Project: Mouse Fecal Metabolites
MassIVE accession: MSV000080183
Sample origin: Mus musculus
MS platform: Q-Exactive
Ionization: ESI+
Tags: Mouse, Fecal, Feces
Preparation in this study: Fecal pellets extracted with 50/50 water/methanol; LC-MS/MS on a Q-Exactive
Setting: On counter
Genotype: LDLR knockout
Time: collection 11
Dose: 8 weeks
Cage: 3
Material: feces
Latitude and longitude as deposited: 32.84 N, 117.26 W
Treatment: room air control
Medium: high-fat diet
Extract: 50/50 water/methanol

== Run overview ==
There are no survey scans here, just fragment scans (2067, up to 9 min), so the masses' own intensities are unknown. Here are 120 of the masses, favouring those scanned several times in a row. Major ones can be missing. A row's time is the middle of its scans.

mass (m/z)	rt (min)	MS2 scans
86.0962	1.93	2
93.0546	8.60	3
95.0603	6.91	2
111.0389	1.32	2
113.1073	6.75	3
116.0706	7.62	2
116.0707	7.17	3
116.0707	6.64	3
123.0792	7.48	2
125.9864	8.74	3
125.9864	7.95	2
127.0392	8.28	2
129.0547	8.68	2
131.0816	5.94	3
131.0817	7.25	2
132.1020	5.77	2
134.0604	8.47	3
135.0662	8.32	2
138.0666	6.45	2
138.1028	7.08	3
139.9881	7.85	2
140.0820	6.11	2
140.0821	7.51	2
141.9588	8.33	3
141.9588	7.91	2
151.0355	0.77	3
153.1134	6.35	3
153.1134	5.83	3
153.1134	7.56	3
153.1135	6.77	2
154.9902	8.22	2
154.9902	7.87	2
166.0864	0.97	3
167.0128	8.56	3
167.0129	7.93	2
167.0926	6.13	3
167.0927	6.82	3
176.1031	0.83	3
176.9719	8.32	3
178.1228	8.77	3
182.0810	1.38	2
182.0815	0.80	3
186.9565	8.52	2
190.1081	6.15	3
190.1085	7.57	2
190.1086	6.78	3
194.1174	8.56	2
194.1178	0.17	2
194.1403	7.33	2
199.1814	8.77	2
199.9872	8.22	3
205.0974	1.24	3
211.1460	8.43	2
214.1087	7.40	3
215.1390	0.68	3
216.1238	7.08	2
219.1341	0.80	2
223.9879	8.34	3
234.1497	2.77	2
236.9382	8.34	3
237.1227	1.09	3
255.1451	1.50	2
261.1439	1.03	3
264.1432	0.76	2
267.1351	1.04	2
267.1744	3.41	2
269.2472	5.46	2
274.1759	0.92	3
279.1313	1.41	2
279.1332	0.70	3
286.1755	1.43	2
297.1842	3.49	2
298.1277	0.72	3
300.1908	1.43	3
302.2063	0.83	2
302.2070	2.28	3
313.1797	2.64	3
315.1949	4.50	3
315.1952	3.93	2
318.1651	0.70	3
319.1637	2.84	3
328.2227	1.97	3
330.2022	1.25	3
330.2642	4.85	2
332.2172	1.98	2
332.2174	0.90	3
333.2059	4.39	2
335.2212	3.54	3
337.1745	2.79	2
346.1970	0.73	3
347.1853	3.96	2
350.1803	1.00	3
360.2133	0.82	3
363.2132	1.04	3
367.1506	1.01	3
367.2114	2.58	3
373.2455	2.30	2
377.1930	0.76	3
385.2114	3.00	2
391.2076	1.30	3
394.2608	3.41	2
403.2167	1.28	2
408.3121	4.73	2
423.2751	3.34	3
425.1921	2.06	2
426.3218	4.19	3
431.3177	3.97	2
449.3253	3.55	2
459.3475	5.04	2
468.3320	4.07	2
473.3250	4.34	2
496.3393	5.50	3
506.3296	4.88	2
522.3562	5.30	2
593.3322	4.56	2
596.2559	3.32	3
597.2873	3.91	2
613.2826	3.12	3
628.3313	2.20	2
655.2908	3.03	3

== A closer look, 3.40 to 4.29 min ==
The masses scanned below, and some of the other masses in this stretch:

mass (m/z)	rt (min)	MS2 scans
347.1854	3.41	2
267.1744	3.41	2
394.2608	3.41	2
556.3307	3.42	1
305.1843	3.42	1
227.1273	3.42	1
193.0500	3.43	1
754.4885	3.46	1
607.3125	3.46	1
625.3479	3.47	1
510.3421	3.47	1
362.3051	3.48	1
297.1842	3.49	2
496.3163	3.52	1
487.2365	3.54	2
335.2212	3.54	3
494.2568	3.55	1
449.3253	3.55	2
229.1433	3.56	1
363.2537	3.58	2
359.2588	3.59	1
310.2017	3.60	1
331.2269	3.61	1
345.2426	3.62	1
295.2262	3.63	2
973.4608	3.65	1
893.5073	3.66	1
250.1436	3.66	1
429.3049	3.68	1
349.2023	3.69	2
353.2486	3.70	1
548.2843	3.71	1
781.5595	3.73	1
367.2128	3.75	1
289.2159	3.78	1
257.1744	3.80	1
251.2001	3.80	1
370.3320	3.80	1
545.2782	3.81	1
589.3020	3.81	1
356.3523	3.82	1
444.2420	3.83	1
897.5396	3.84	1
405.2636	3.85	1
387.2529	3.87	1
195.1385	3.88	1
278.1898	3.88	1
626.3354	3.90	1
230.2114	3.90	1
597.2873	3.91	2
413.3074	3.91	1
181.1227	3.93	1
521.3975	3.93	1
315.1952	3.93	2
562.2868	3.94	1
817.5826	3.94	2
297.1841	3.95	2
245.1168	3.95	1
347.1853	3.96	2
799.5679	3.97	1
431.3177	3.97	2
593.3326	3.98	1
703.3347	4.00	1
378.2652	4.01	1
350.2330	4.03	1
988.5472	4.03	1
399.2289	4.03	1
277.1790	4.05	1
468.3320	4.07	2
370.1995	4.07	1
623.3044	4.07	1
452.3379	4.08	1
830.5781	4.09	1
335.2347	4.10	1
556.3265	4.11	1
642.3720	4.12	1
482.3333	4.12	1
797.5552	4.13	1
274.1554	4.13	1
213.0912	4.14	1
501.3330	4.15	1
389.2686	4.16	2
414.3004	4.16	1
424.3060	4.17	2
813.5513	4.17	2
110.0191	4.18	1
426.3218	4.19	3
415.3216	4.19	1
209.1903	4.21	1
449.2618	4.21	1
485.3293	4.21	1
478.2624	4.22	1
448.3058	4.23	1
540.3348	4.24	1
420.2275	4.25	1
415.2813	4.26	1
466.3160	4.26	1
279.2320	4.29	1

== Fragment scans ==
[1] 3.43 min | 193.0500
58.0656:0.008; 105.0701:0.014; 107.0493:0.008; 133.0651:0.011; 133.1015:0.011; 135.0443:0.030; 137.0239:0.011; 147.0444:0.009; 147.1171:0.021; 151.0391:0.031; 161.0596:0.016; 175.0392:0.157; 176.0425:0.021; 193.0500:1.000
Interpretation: C10H9O4+; most likely C10H8O4 as [M+H]+. No structure assigned. Confidence 0.94.
Fragment ions: 105.0701 C8H9+ (loss of C2O4); 107.0493 C7H7O+ (loss of C3H2O3); 135.0443 C8H7O2+ (loss of C2H2O2); 137.0239 C7H5O3+ (loss of C3H4O); 147.0444 C9H7O2+ (loss of CH2O2); 151.0391 C8H7O3+ (loss of C2H2O); 175.0392 C10H7O3+ (loss of H2O); 193.0500 C10H9O4+ (precursor)
Ranked candidates for C10H8O4 [M+H]+: 1H-2-benzopyran-1-one, 6,8-dihydroxy-3-methyl-, Cc1cc2cc(O)cc(O)c2c(=O)o1 (13%); not listed (87%)

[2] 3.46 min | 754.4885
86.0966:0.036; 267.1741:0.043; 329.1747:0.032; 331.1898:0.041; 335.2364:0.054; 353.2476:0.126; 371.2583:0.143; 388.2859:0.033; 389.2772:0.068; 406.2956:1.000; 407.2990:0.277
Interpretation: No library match. Candidate ion formulas, none certain: C44H68NO9+, score 0.16.

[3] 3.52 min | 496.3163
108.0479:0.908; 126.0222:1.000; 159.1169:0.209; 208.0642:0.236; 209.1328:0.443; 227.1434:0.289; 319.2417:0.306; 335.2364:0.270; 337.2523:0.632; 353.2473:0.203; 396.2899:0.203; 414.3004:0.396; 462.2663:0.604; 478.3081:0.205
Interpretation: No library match. Formula: undetermined. Mass differences fit H2O to 478.3081. Fragments with one fitting formula: 159.1169 C12H15+.

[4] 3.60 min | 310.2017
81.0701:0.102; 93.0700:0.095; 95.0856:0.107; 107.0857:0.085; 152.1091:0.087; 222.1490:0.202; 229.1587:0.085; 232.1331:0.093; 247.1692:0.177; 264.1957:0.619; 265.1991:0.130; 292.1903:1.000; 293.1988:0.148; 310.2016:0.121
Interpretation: The ion is C17H28NO4+. Confidence 0.92.
Fragment ions: 81.0701 C6H9+; 93.0700 C7H9+; 95.0856 C7H11+; 107.0857 C8H11+; 222.1490 C13H20NO2+ (loss of C4H8O2); 229.1587 C16H21O+; 232.1331 C14H18NO2+; 247.1692 C16H23O2+ (loss of CH5NO2); 264.1957 C16H26NO2+ (loss of CH2O2); 292.1903 C17H26NO3+ (loss of H2O); 293.1988 C17H27NO3+•; 310.2016 C17H28NO4+ (precursor)

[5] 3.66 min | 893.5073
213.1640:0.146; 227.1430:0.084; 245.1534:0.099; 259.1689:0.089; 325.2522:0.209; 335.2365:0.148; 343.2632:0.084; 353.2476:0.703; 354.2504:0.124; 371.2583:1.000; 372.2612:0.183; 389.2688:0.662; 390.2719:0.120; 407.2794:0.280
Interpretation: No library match. Formula: undetermined.

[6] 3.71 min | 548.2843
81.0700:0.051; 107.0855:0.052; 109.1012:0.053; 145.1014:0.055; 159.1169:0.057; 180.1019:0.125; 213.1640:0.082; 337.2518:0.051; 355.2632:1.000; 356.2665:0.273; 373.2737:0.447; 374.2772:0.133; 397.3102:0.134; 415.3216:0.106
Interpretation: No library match. Candidate ion formulas, none certain: C27H43NNaO9+, score 0.09. Fragments with one fitting formula: 159.1169 C12H15+, 145.1014 C11H13+, 109.1012 C8H13+, 107.0855 C8H11+, 81.0700 C6H9+.

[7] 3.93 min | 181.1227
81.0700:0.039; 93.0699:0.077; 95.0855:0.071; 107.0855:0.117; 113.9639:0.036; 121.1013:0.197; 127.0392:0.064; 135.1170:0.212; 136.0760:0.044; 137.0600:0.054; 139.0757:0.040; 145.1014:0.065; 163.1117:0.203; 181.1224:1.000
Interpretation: Likely Dihydroactinidiolide, CC1(C)CCCC2(C)OC(=O)C=C12 (C11H16O2, [M+H]+). Confidence 0.81.
Fragment ions: 81.0700 C6H9+ (loss of C5H8O2); 93.0699 C7H9+ (loss of C4H8O2); 95.0855 C7H11+ (loss of C4H6O2); 107.0855 C8H11+ (loss of C3H6O2); 135.1170 C10H15+ (loss of CH2O2); 137.0600 C8H9O2+ (loss of C3H8); 139.0757 C8H11O2+ (loss of C3H6); 145.1014 C11H13+ (loss of 2 H2O); 163.1117 C11H15O+ (loss of H2O); 181.1224 C11H17O2+ (precursor)
Ranked candidates for C11H16O2 [M+H]+: Dihydroactinidiolide, CC1(C)CCCC2(C)OC(=O)C=C12 (81%); not listed (19%)

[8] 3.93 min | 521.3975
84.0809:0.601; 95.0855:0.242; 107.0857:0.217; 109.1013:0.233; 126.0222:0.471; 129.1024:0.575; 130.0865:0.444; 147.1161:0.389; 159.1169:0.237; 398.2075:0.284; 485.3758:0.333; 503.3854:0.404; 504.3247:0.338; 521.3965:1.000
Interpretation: [M+H]+ of C30H52N2O5; probably Lys-CDCA, CC(CCC(=O)NC(CCCCN)C(=O)O)C1CCC2C3C(O)CC4CC(O)CCC4(C)C3CCC12C or a near isomer. Confidence 0.82.
Fragment ions: 84.0809 C5H10N+; 95.0855 C7H11+; 107.0857 C8H11+; 109.1013 C8H13+; 129.1024 C6H13N2O+; 130.0865 C6H12NO2+; 147.1161 C11H15+; 159.1169 C12H15+; 485.3758 C30H49N2O3+ (loss of 2 H2O); 503.3854 C30H51N2O4+ (loss of H2O); 521.3965 C30H53N2O5+ (precursor)

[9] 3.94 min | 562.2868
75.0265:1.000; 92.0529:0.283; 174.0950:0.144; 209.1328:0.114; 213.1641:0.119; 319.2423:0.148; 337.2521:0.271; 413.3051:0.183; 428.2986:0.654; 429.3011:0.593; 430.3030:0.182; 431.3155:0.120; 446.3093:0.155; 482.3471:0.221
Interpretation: C27H48NO7S2+; most likely C27H47NO7S2 as [M+H]+. No structure assigned. Confidence 0.73. Class: Steroids and steroid derivatives.
Fragment ions: 75.0265 C3H7S+; 92.0529 C3H10NS+; 174.0950 C8H16NOS+; 209.1328 C16H17+; 213.1641 C16H21+; 319.2423 C24H31+; 337.2521 C24H33O+; 428.2986 C23H42NO6+ (loss of C4H6OS2); 429.3011 C24H45O4S+ (loss of C3H3NO3S); 446.3093 C23H44NO7+ (loss of C4H4S2); 482.3471 C27H48NO6+ (loss of OS2)
Ranked candidates for C27H47NO7S2 [M+H]+: CSCCNC(=O)CCC(C)C1CCC2C3C(O)CC4CC(OS(=O)(=O)O)CCC4(C)C3CC(O)C12C (in silico) (12%); CSCCNC(=O)CCC(C)C1CCC2C3C(OS(=O)(=O)O)CC4CC(O)CCC4(C)C3CC(O)C12C (in silico) (4%); not listed (84%)

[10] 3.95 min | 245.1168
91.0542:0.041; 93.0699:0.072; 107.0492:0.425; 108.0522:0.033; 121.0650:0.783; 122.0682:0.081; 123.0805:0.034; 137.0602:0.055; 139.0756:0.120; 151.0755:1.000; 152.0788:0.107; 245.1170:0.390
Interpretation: [M+H]+ of C15H16O3; probably Batatasin IV, COc1cc(O)cc(CCc2ccccc2O)c1 or a near isomer. Confidence 0.85. Class: Stilbenes.
Fragment ions: 91.0542 C7H7+ (loss of C8H10O3); 93.0699 C7H9+ (loss of C8H8O3); 107.0492 C7H7O+ (loss of C8H10O2); 121.0650 C8H9O+ (loss of C7H8O2); 137.0602 C8H9O2+ (loss of C7H8O); 139.0756 C8H11O2+ (loss of C7H6O); 151.0755 C9H11O2+ (loss of C6H6O); 245.1170 C15H17O3+ (precursor)
Ranked candidates for C15H16O3 [M+H]+: Batatasin IV, COc1cc(O)cc(CCc2ccccc2O)c1 (42%); COc1cc(O)cc(CCc2ccc(O)cc2)c1 (23%); batatasin III, COc1cc(O)cc(CCc2cccc(O)c2)c1 (9%); not listed (26%)

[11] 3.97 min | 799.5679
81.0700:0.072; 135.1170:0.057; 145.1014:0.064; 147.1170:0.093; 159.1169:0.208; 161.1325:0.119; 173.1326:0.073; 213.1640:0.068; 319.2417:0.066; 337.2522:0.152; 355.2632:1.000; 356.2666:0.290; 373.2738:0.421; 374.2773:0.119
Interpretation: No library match. Formula: undetermined. Fragments with one fitting formula: 173.1326 C13H17+, 161.1325 C12H17+, 159.1169 C12H15+, 147.1170 C11H15+, 145.1014 C11H13+, 135.1170 C10H15+, 81.0700 C6H9+.

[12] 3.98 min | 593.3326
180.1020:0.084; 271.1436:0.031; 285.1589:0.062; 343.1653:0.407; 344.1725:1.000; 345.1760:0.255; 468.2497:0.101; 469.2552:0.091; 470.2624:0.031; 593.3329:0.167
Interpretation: C33H45N4O6+; most likely C33H44N4O6 as [M+H]+. No structure assigned. Confidence 0.74.
Fragment ions: 180.1020 C10H14NO2+; 285.1589 C17H21N2O2+; 343.1653 C19H23N2O4+; 344.1725 C19H24N2O4+•; 468.2497 C26H34N3O5+ (loss of C7H11NO); 593.3329 C33H45N4O6+ (precursor)
Ranked candidates for C33H44N4O6 [M+H]+: CCC1=C(C)C(Cc2[nH]c(C=C3N=C(CC4NC(=O)C(C)C4CC)C(C)=C3CCC(=O)O)c(CCC(=O)O)c2C)NC1=O (in silico) (16%); not listed (84%)

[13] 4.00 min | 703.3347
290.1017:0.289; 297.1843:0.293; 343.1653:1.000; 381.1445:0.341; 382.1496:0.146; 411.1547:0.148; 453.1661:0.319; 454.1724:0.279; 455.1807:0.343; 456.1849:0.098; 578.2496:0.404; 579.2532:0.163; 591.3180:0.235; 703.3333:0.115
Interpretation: C38H47N4O9+; most likely C38H46N4O9 as [M+H]+. No structure assigned. Confidence 0.76.
Fragment ions: 290.1017 C15H16NO5+; 297.1843 C20H25O2+; 343.1653 C19H23N2O4+; 381.1445 C21H21N2O5+; 411.1547 C22H23N2O6+; 453.1661 C24H25N2O7+; 455.1807 C24H27N2O7+; 578.2496 C31H36N3O8+ (loss of C7H11NO); 591.3180 C33H43N4O6+ (loss of C5H4O3); 703.3333 C38H47N4O9+ (precursor)

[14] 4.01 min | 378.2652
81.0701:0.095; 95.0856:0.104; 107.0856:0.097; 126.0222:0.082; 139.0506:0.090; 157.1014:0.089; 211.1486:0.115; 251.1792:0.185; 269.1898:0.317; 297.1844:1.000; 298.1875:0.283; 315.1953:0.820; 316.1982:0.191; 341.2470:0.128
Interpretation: C22H36NO4+; most likely C22H32O4 as [M+NH4]+. No structure assigned. Confidence 0.88.
Fragment ions: 81.0701 C6H9+; 95.0856 C7H11+; 107.0856 C8H11+; 157.1014 C12H13+; 251.1792 C19H23+; 269.1898 C19H25O+; 297.1844 C20H25O2+; 315.1953 C20H27O3+

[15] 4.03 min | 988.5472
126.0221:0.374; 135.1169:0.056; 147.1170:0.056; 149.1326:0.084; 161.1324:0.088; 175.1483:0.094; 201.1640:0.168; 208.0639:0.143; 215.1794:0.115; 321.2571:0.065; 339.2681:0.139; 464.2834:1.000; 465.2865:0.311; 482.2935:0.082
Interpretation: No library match. Formula: undetermined. Fragments with one fitting formula: 161.1324 C12H17+, 149.1326 C11H17+, 147.1170 C11H15+, 135.1169 C10H15+.

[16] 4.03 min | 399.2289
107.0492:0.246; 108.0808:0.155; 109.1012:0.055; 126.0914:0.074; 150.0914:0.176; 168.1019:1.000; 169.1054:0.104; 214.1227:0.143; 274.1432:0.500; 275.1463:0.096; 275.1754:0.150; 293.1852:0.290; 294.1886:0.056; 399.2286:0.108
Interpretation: C23H31N2O4+; most likely C23H30N2O4 as [M+H]+. No structure assigned. Confidence 0.83.
Fragment ions: 107.0492 C7H7O+; 108.0808 C7H10N+; 109.1012 C8H13+; 126.0914 C7H12NO+; 150.0914 C9H12NO+; 168.1019 C9H14NO2+; 214.1227 C14H16NO+ (loss of C9H15NO3); 274.1432 C16H20NO3+ (loss of C7H11NO); 275.1754 C16H23N2O2+ (loss of C7H8O2); 293.1852 C16H25N2O3+ (loss of C7H6O); 399.2286 C23H31N2O4+ (precursor)

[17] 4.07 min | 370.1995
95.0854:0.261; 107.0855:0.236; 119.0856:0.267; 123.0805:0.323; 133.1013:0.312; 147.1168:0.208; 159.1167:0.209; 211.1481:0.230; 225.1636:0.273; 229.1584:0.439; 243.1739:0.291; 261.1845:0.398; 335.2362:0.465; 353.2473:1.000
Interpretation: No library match. Formula: undetermined. Fragments with one fitting formula: 159.1167 C12H15+, 147.1168 C11H15+, 133.1013 C10H13+, 119.0856 C9H11+, 107.0855 C8H11+, 95.0854 C7H11+.

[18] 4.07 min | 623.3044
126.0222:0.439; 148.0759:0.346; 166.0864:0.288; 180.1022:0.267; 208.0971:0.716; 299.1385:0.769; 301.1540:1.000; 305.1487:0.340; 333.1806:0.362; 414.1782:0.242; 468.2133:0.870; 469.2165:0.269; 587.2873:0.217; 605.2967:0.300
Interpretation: C33H43N4O8+; most likely C33H42N4O8 as [M+H]+. No structure assigned. A better scan would help confirm this. Confidence 0.76.
Fragment ions: 148.0759 C9H10NO+; 166.0864 C9H12NO2+; 180.1022 C10H14NO2+; 208.0971 C11H14NO3+; 299.1385 C17H19N2O3+; 301.1540 C17H21N2O3+; 305.1487 C16H21N2O4+; 333.1806 C18H25N2O4+; 414.1782 C22H26N2O6+•; 468.2133 C25H30N3O6+ (loss of C8H13NO2); 587.2873 C33H39N4O6+ (loss of 2 H2O); 605.2967 C33H41N4O7+ (loss of H2O)

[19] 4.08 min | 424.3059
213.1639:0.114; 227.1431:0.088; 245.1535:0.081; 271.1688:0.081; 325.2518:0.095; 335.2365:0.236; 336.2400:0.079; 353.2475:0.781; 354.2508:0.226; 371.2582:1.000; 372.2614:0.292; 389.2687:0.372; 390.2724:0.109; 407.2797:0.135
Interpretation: [M+NH4]+ of C24H38O5; probably 3-alpha-7-beta-12-keto, CC(CCC(=O)O)C1CCC2C3C(O)CC4CC(O)CCC4(C)C3CC(=O)C12C or a near isomer. Confidence 0.84.
Fragment ions: 213.1639 C16H21+; 227.1431 C16H19O+; 325.2518 C23H33O+; 335.2365 C24H31O+; 353.2475 C24H33O2+; 371.2582 C24H35O3+ (loss of 2 H2O + NH3); 389.2687 C24H37O4+ (loss of H2O + NH3); 407.2797 C24H39O5+ (loss of NH3)
Ranked candidates for C24H38O5 [M+NH4]+: 3-alpha-7-beta-12-keto, CC(CCC(=O)O)C1CCC2C3C(O)CC4CC(O)CCC4(C)C3CC(=O)C12C (46%); CC(CCC(=O)O)C1CCC2C3C(=O)C(O)C4CC(O)CCC4(C)C3CCC12C (5%); 3alpha,12beta-Dihydroxy-11-oxo-5beta-cholan-24-oic Acid, CC(CCC(=O)O)C1CCC2C3CCC4CC(O)CCC4(C)C3C(=O)C(O)C12C (4%); CC(CCC(=O)O)C1CCC2C3OC(=O)CC4CC(O)CCC4(C)C3CCC12C (3%); CC(CCC(=O)O)C1CC(=O)C2C3CCC4CC(O)CCC4(C)C3CC(O)C12C (3%); not listed (39%)

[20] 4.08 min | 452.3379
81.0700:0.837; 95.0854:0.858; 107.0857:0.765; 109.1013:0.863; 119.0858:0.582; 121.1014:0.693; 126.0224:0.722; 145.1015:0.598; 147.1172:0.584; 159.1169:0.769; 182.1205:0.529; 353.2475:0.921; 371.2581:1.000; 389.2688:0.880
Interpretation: Ion formula probably C26H46NO5+. Confidence 0.74.
Fragment ions: 81.0700 C6H9+; 95.0854 C7H11+; 107.0857 C8H11+; 109.1013 C8H13+; 119.0858 C9H11+; 145.1015 C11H13+; 147.1172 C11H15+; 159.1169 C12H15+; 353.2475 C24H33O2+; 371.2581 C24H35O3+; 389.2688 C24H37O4+

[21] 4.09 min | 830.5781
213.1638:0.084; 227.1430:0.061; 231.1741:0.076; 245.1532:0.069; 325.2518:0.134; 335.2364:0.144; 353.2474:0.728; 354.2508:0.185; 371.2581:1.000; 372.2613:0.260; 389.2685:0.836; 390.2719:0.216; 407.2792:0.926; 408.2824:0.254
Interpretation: Comes out with scan 19, and the two masses fit one molecule, C24H38O5, as [M+NH4]+ there and [2M+NH4]+ here. From this scan alone: [2M+NH4]+ of C24H38O5; probably 3-Dehydrocholic acid, CC(CCC(=O)O)C1CCC2C3C(O)CC4CC(=O)CCC4(C)C3CC(O)C12C or a near isomer. Another ion of the same compound would help confirm this. Confidence 0.77.
Fragment ions: 213.1638 C16H21+; 227.1430 C16H19O+; 231.1741 C16H23O+; 245.1532 C16H21O2+; 325.2518 C23H33O+; 335.2364 C24H31O+; 353.2474 C24H33O2+; 371.2581 C24H35O3+; 389.2685 C24H37O4+; 407.2792 C24H39O5+

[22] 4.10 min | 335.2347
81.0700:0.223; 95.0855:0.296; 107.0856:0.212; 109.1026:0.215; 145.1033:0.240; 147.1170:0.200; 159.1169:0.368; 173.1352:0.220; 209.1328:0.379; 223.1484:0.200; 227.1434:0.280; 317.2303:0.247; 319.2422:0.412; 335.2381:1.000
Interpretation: Ion formula probably C24H31O+. The call may need more than this one scan. Confidence 0.52.
Fragment ions: 81.0700 C6H9+; 95.0855 C7H11+; 107.0856 C8H11+; 147.1170 C11H15+ (loss of C13H16O); 159.1169 C12H15+ (loss of C12H16O); 209.1328 C16H17+ (loss of C8H14O); 223.1484 C17H19+ (loss of C7H12O); 227.1434 C16H19O+ (loss of C8H12); 335.2381 C24H31O+ (precursor)

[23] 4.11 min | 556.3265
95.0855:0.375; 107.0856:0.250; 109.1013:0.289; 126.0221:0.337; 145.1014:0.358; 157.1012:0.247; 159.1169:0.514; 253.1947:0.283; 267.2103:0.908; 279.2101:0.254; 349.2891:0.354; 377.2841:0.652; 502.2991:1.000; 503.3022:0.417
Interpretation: C29H50NO7S+; most likely C29H49NO7S as [M+H]+. No structure assigned. Confidence 0.86.
Fragment ions: 95.0855 C7H11+; 107.0856 C8H11+; 109.1013 C8H13+; 126.0221 C2H8NO3S+; 145.1014 C11H13+; 157.1012 C12H13+; 159.1169 C12H15+; 253.1947 C19H25+; 267.2103 C20H27+; 279.2101 C21H27+; 349.2891 C26H37+; 377.2841 C27H37O+; 502.2991 C29H44NO4S+ (loss of 3 H2O)

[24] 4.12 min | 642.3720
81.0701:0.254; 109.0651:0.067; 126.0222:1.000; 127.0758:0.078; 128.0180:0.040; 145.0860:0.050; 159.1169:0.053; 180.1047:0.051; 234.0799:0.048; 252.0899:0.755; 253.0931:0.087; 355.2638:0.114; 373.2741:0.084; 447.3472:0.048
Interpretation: Ion formula probably C33H56NO9S+. Confidence 0.89.
Fragment ions: 81.0701 C6H9+; 109.0651 C7H9O+; 126.0222 C2H8NO3S+; 127.0758 C7H11O2+; 128.0180 CH6NO6+; 145.0860 C7H13O3+; 159.1169 C12H15+; 180.1047 C7H18NO2S+; 234.0799 C9H16NO4S+; 252.0899 C9H18NO5S+; 355.2638 C24H35O2+; 373.2741 C24H37O3+; 447.3472 C28H47O4+ (loss of C5H9NO5S)

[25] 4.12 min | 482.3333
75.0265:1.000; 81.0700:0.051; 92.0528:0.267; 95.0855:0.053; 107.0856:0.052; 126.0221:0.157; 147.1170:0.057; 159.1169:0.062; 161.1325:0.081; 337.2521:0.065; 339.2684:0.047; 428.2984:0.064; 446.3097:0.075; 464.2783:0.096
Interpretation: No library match. Formula: undetermined. Fragments with one fitting formula: 161.1325 C12H17+, 159.1169 C12H15+, 147.1170 C11H15+, 107.0856 C8H11+, 95.0855 C7H11+, 81.0700 C6H9+.

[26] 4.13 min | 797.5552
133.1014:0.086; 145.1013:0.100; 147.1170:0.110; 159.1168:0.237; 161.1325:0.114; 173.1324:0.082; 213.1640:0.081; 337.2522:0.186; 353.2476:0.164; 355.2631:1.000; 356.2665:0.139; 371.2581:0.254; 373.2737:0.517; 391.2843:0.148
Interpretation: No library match. Formula: undetermined. Fragments with one fitting formula: 173.1324 C13H17+, 161.1325 C12H17+, 159.1168 C12H15+, 147.1170 C11H15+, 145.1013 C11H13+, 133.1014 C10H13+.

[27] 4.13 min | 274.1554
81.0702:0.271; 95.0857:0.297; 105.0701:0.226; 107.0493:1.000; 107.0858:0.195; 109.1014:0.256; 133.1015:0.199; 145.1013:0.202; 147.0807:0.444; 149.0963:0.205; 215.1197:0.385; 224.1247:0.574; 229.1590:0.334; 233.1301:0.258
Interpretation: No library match. Formula: undetermined. Fragments with one fitting formula: 145.1013 C11H13+, 133.1015 C10H13+, 109.1014 C8H13+, 107.0858 C8H11+, 105.0701 C8H9+, 95.0857 C7H11+, 81.0702 C6H9+.

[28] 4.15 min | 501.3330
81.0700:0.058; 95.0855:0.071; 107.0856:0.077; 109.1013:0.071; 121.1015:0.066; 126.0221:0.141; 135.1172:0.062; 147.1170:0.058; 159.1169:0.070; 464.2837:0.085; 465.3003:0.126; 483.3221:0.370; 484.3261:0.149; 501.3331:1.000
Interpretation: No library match. Formula: undetermined. Mass differences fit H2O to 483.3221. Fragments with one fitting formula: 159.1169 C12H15+, 147.1170 C11H15+, 135.1172 C10H15+, 109.1013 C8H13+, 107.0856 C8H11+, 95.0855 C7H11+, 81.0700 C6H9+.

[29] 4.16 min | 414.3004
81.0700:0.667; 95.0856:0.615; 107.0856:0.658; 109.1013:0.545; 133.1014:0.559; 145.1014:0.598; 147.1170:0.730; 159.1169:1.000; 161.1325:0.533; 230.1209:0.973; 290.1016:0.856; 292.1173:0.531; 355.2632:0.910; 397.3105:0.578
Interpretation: Tentatively Glycoursodeoxycholic acid, CC(CCC(=O)NCC(=O)O)C1CCC2C3C(O)CC4CC(O)CCC4(C)C3CCC12C or a related isomer (C26H43NO5, [M+H-2H2O]+). Confidence 0.67.
Fragment ions: 81.0700 C6H9+; 95.0856 C7H11+; 107.0856 C8H11+; 109.1013 C8H13+; 133.1014 C10H13+; 145.1014 C11H13+; 147.1170 C11H15+; 159.1169 C12H15+; 161.1325 C12H17+; 355.2632 C24H35O2+ (loss of C2H5NO)
Ranked candidates: Glycoursodeoxycholic acid, CC(CCC(=O)NCC(=O)O)C1CCC2C3C(O)CC4CC(O)CCC4(C)C3CCC12C as [M+H-2H2O]+ (20%); Glycohyodeoxycholic acid, CC(CCC(=O)NCC(=O)O)C1CCC2C3CC(O)C4CC(O)CCC4(C)C3CCC12C as [M+H-2H2O]+ (8%); CC(CCC(=O)O)C1CCC2C3C(O)CC4CC(OC(=O)CN)CCC4(C)C3CCC12C as [M+H-2H2O]+ (7%); CC(CCC(=O)NCC(=O)O)C1CCC2C3CC=C4CC(O)CCC4(C)C3CCC12C as [M+H-H2O]+ (4%); not listed (61%)

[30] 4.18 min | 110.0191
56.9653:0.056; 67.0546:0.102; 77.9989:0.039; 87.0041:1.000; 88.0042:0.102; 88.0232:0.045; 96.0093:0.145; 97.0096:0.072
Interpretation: Likely inorganic or metal-containing ion. Confidence 0.91.

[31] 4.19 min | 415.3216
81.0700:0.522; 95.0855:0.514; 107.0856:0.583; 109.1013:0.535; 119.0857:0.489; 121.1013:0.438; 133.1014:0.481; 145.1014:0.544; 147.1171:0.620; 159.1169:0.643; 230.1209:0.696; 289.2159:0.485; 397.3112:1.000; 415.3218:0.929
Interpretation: [M+H-2H2O]+ of C27H46O5; probably trihydroxycholestanoic acid, CC(CCCC(C)C1CCC2C3C(O)CC4CC(O)CCC4(C)C3CC(O)C12C)C(=O)O or a near isomer. Confidence 0.80.
Fragment ions: 81.0700 C6H9+; 95.0855 C7H11+; 107.0856 C8H11+; 109.1013 C8H13+; 119.0857 C9H11+; 133.1014 C10H13+; 145.1014 C11H13+; 147.1171 C11H15+; 159.1169 C12H15+; 289.2159 C19H29O2+ (loss of C8H14O); 397.3112 C27H41O2+ (loss of H2O); 415.3218 C27H43O3+ (precursor)
Ranked candidates for C27H46O5 [M+H-2H2O]+: trihydroxycholestanoic acid, CC(CCCC(C)C1CCC2C3C(O)CC4CC(O)CCC4(C)C3CC(O)C12C)C(=O)O (20%); CC(CCCC(C)C1CC(O)C2C3C(O)CC4CC(O)CCC4(C)C3CCC12C)C(=O)O (6%); CCC1C(O)C2C(CC(O)C3(C)C(C(C)CC(C)C(=O)O)CCC23)C2(C)CCC(O)CC12 (4%); not listed (70%)

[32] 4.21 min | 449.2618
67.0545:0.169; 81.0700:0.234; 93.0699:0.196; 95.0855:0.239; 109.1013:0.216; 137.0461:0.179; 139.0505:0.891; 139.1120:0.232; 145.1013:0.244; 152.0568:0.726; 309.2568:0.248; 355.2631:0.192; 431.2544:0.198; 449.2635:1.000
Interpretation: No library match. Formula: undetermined. Fragments with one fitting formula: 145.1013 C11H13+, 109.1013 C8H13+, 95.0855 C7H11+, 93.0699 C7H9+, 81.0700 C6H9+, 67.0545 C5H7+.

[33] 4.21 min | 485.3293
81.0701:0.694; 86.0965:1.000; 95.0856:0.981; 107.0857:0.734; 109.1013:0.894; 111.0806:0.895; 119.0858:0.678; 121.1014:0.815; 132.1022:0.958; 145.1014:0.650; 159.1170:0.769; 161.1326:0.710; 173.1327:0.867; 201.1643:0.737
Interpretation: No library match. Formula: undetermined. Fragments with one fitting formula: 173.1327 C13H17+, 161.1326 C12H17+, 159.1170 C12H15+, 145.1014 C11H13+, 119.0858 C9H11+, 109.1013 C8H13+, 107.0857 C8H11+, 95.0856 C7H11+, 86.0965 C5H12N+, 81.0701 C6H9+. Commonly read as 86.0965 (leucine or isoleucine immonium), though other structures fit.

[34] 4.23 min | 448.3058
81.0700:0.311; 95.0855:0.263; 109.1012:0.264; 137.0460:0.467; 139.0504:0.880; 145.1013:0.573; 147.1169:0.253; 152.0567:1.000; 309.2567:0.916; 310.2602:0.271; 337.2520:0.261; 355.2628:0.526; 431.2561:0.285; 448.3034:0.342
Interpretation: C26H42NO5+; most likely C26H41NO5 as [M+H]+. No structure assigned. Confidence 0.78.
Fragment ions: 81.0700 C6H9+; 95.0855 C7H11+; 109.1012 C8H13+; 145.1013 C11H13+; 147.1169 C11H15+; 309.2567 C23H33+ (loss of C3H9NO5); 337.2520 C24H33O+; 355.2628 C24H35O2+ (loss of C2H7NO3); 448.3034 C26H42NO5+ (precursor)
Ranked candidates for C26H41NO5 [M+H]+: CC(CCC(=O)NCC(=O)O)C1CCC2C3CCC4CC(O)CCC4(C)C3CC(=O)C12C (in silico) (14%); not listed (86%)

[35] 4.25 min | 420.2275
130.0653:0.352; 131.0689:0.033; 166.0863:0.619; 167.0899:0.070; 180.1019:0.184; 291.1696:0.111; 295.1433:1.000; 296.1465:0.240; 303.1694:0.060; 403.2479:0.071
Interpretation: Ion formula probably C25H30N3O3+. Confidence 0.61.
Fragment ions: 130.0653 C9H8N+; 166.0863 C9H12NO2+; 180.1019 C10H14NO2+; 291.1696 C16H23N2O3+ (loss of C9H7N); 295.1433 C18H19N2O2+ (loss of C7H11NO); 303.1694 C17H23N2O3+ (loss of C8H7N)

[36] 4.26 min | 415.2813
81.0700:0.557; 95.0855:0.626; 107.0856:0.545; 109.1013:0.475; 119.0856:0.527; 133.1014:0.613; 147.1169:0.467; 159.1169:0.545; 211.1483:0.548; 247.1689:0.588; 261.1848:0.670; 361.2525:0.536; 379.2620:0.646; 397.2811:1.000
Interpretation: The ion is C26H39O4+. Confidence 1.00.
Fragment ions: 81.0700 C6H9+; 95.0855 C7H11+; 107.0856 C8H11+; 109.1013 C8H13+; 119.0856 C9H11+; 133.1014 C10H13+; 147.1169 C11H15+; 159.1169 C12H15+; 211.1483 C16H19+; 247.1689 C16H23O2+ (loss of C10H16O2); 261.1848 C17H25O2+ (loss of C9H14O2); 361.2525 C26H33O+ (loss of 3 H2O); 379.2620 C26H35O2+ (loss of 2 H2O)
Ranked candidates for C26H38O4 [M+H]+: CC=C1C(=O)C2C(CCC3(C)C(C(C)CCC(=O)O)CCC23)C2(C)CCC(=O)CC12 (18%); not listed (82%)

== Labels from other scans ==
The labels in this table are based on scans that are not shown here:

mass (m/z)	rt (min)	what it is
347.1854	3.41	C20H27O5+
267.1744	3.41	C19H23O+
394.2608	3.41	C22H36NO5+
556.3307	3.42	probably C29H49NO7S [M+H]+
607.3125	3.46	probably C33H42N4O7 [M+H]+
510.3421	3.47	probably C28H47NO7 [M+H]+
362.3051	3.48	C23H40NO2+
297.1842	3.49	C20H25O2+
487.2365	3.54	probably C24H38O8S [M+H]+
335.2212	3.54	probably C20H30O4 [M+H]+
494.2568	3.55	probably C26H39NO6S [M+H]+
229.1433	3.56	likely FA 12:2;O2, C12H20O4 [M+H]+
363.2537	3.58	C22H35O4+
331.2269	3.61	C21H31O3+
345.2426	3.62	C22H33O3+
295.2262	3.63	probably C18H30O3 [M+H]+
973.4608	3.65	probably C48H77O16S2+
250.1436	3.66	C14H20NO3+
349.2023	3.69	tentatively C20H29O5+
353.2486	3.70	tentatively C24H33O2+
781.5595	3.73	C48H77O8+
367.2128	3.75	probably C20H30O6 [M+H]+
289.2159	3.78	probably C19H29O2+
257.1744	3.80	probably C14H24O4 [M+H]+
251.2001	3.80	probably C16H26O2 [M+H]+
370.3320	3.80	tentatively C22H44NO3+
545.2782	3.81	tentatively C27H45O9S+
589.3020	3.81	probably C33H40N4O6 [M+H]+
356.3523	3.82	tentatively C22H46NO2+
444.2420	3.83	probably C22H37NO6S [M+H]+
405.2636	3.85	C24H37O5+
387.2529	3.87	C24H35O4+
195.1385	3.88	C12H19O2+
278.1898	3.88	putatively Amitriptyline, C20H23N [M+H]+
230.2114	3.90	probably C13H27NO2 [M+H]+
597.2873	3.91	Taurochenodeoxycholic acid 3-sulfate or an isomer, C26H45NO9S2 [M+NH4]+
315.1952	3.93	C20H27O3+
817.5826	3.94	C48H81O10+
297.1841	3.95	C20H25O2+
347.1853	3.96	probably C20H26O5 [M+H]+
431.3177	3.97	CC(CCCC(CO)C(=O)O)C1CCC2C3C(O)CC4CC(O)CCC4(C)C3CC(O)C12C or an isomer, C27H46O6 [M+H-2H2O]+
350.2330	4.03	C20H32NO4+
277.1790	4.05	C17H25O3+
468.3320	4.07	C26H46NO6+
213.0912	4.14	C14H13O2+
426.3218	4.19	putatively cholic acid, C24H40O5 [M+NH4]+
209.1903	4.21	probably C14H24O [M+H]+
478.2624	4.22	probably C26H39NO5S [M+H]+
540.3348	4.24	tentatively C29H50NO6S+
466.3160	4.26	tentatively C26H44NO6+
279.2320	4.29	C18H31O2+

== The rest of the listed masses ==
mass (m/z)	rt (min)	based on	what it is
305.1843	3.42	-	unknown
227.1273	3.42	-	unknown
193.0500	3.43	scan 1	probably C10H8O4 [M+H]+
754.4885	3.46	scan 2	unknown
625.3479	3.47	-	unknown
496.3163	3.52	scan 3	unknown
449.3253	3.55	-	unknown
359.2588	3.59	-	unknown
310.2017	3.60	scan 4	C17H28NO4+
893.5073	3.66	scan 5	unknown
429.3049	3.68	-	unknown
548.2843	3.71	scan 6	unknown
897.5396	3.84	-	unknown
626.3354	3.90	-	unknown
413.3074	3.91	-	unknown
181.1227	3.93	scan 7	likely Dihydroactinidiolide, C11H16O2 [M+H]+
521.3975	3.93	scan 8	likely Lys-CDCA or an isomer, C30H52N2O5 [M+H]+
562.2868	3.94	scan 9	probably C27H47NO7S2 [M+H]+
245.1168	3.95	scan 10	likely Batatasin IV or an isomer, C15H16O3 [M+H]+
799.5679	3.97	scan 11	unknown
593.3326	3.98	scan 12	probably C33H44N4O6 [M+H]+
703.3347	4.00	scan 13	probably C38H46N4O9 [M+H]+
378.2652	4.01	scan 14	probably C22H32O4 [M+NH4]+
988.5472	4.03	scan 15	unknown
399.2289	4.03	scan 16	probably C23H30N2O4 [M+H]+
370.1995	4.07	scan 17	unknown
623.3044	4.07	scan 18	probably C33H42N4O8 [M+H]+
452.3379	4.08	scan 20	tentatively C26H46NO5+
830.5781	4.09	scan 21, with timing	likely 3-Dehydrocholic acid or an isomer, C24H38O5 [2M+NH4]+, though it may just be [2M+NH4]+ of the molecule that gives 424.3060 (likely 3-alpha-7-beta-12-keto or an isomer)
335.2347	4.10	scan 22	tentatively C24H31O+
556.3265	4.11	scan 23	probably C29H49NO7S [M+H]+
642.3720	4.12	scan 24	tentatively C33H56NO9S+
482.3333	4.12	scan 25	unknown
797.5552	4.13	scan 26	unknown
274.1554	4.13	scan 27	unknown
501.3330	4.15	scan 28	unknown
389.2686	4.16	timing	probably [M+H-H2O]+ of the molecule that gives 424.3060 (likely 3-alpha-7-beta-12-keto or an isomer)
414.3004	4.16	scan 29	tentatively Glycoursodeoxycholic acid or an isomer, C26H43NO5 [M+H-2H2O]+
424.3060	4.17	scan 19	likely 3-alpha-7-beta-12-keto or an isomer, C24H38O5 [M+NH4]+
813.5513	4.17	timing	probably [2M+H]+ of the molecule that gives 424.3060 (likely 3-alpha-7-beta-12-keto or an isomer)
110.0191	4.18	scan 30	probably an inorganic or metal-containing ion
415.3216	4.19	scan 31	likely trihydroxycholestanoic acid or an isomer, C27H46O5 [M+H-2H2O]+
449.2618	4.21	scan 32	unknown
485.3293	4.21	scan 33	unknown
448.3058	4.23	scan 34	probably C26H41NO5 [M+H]+
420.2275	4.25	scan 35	tentatively C25H30N3O3+
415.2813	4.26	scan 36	C26H39O4+

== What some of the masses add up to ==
- At 4.17 min, 3 masses probably come from one molecule, likely 3-alpha-7-beta-12-keto or an isomer (C24H38O5): 424.3060 [M+NH4]+, 389.2686 [M+H-H2O]+ and 813.5513 [2M+H]+.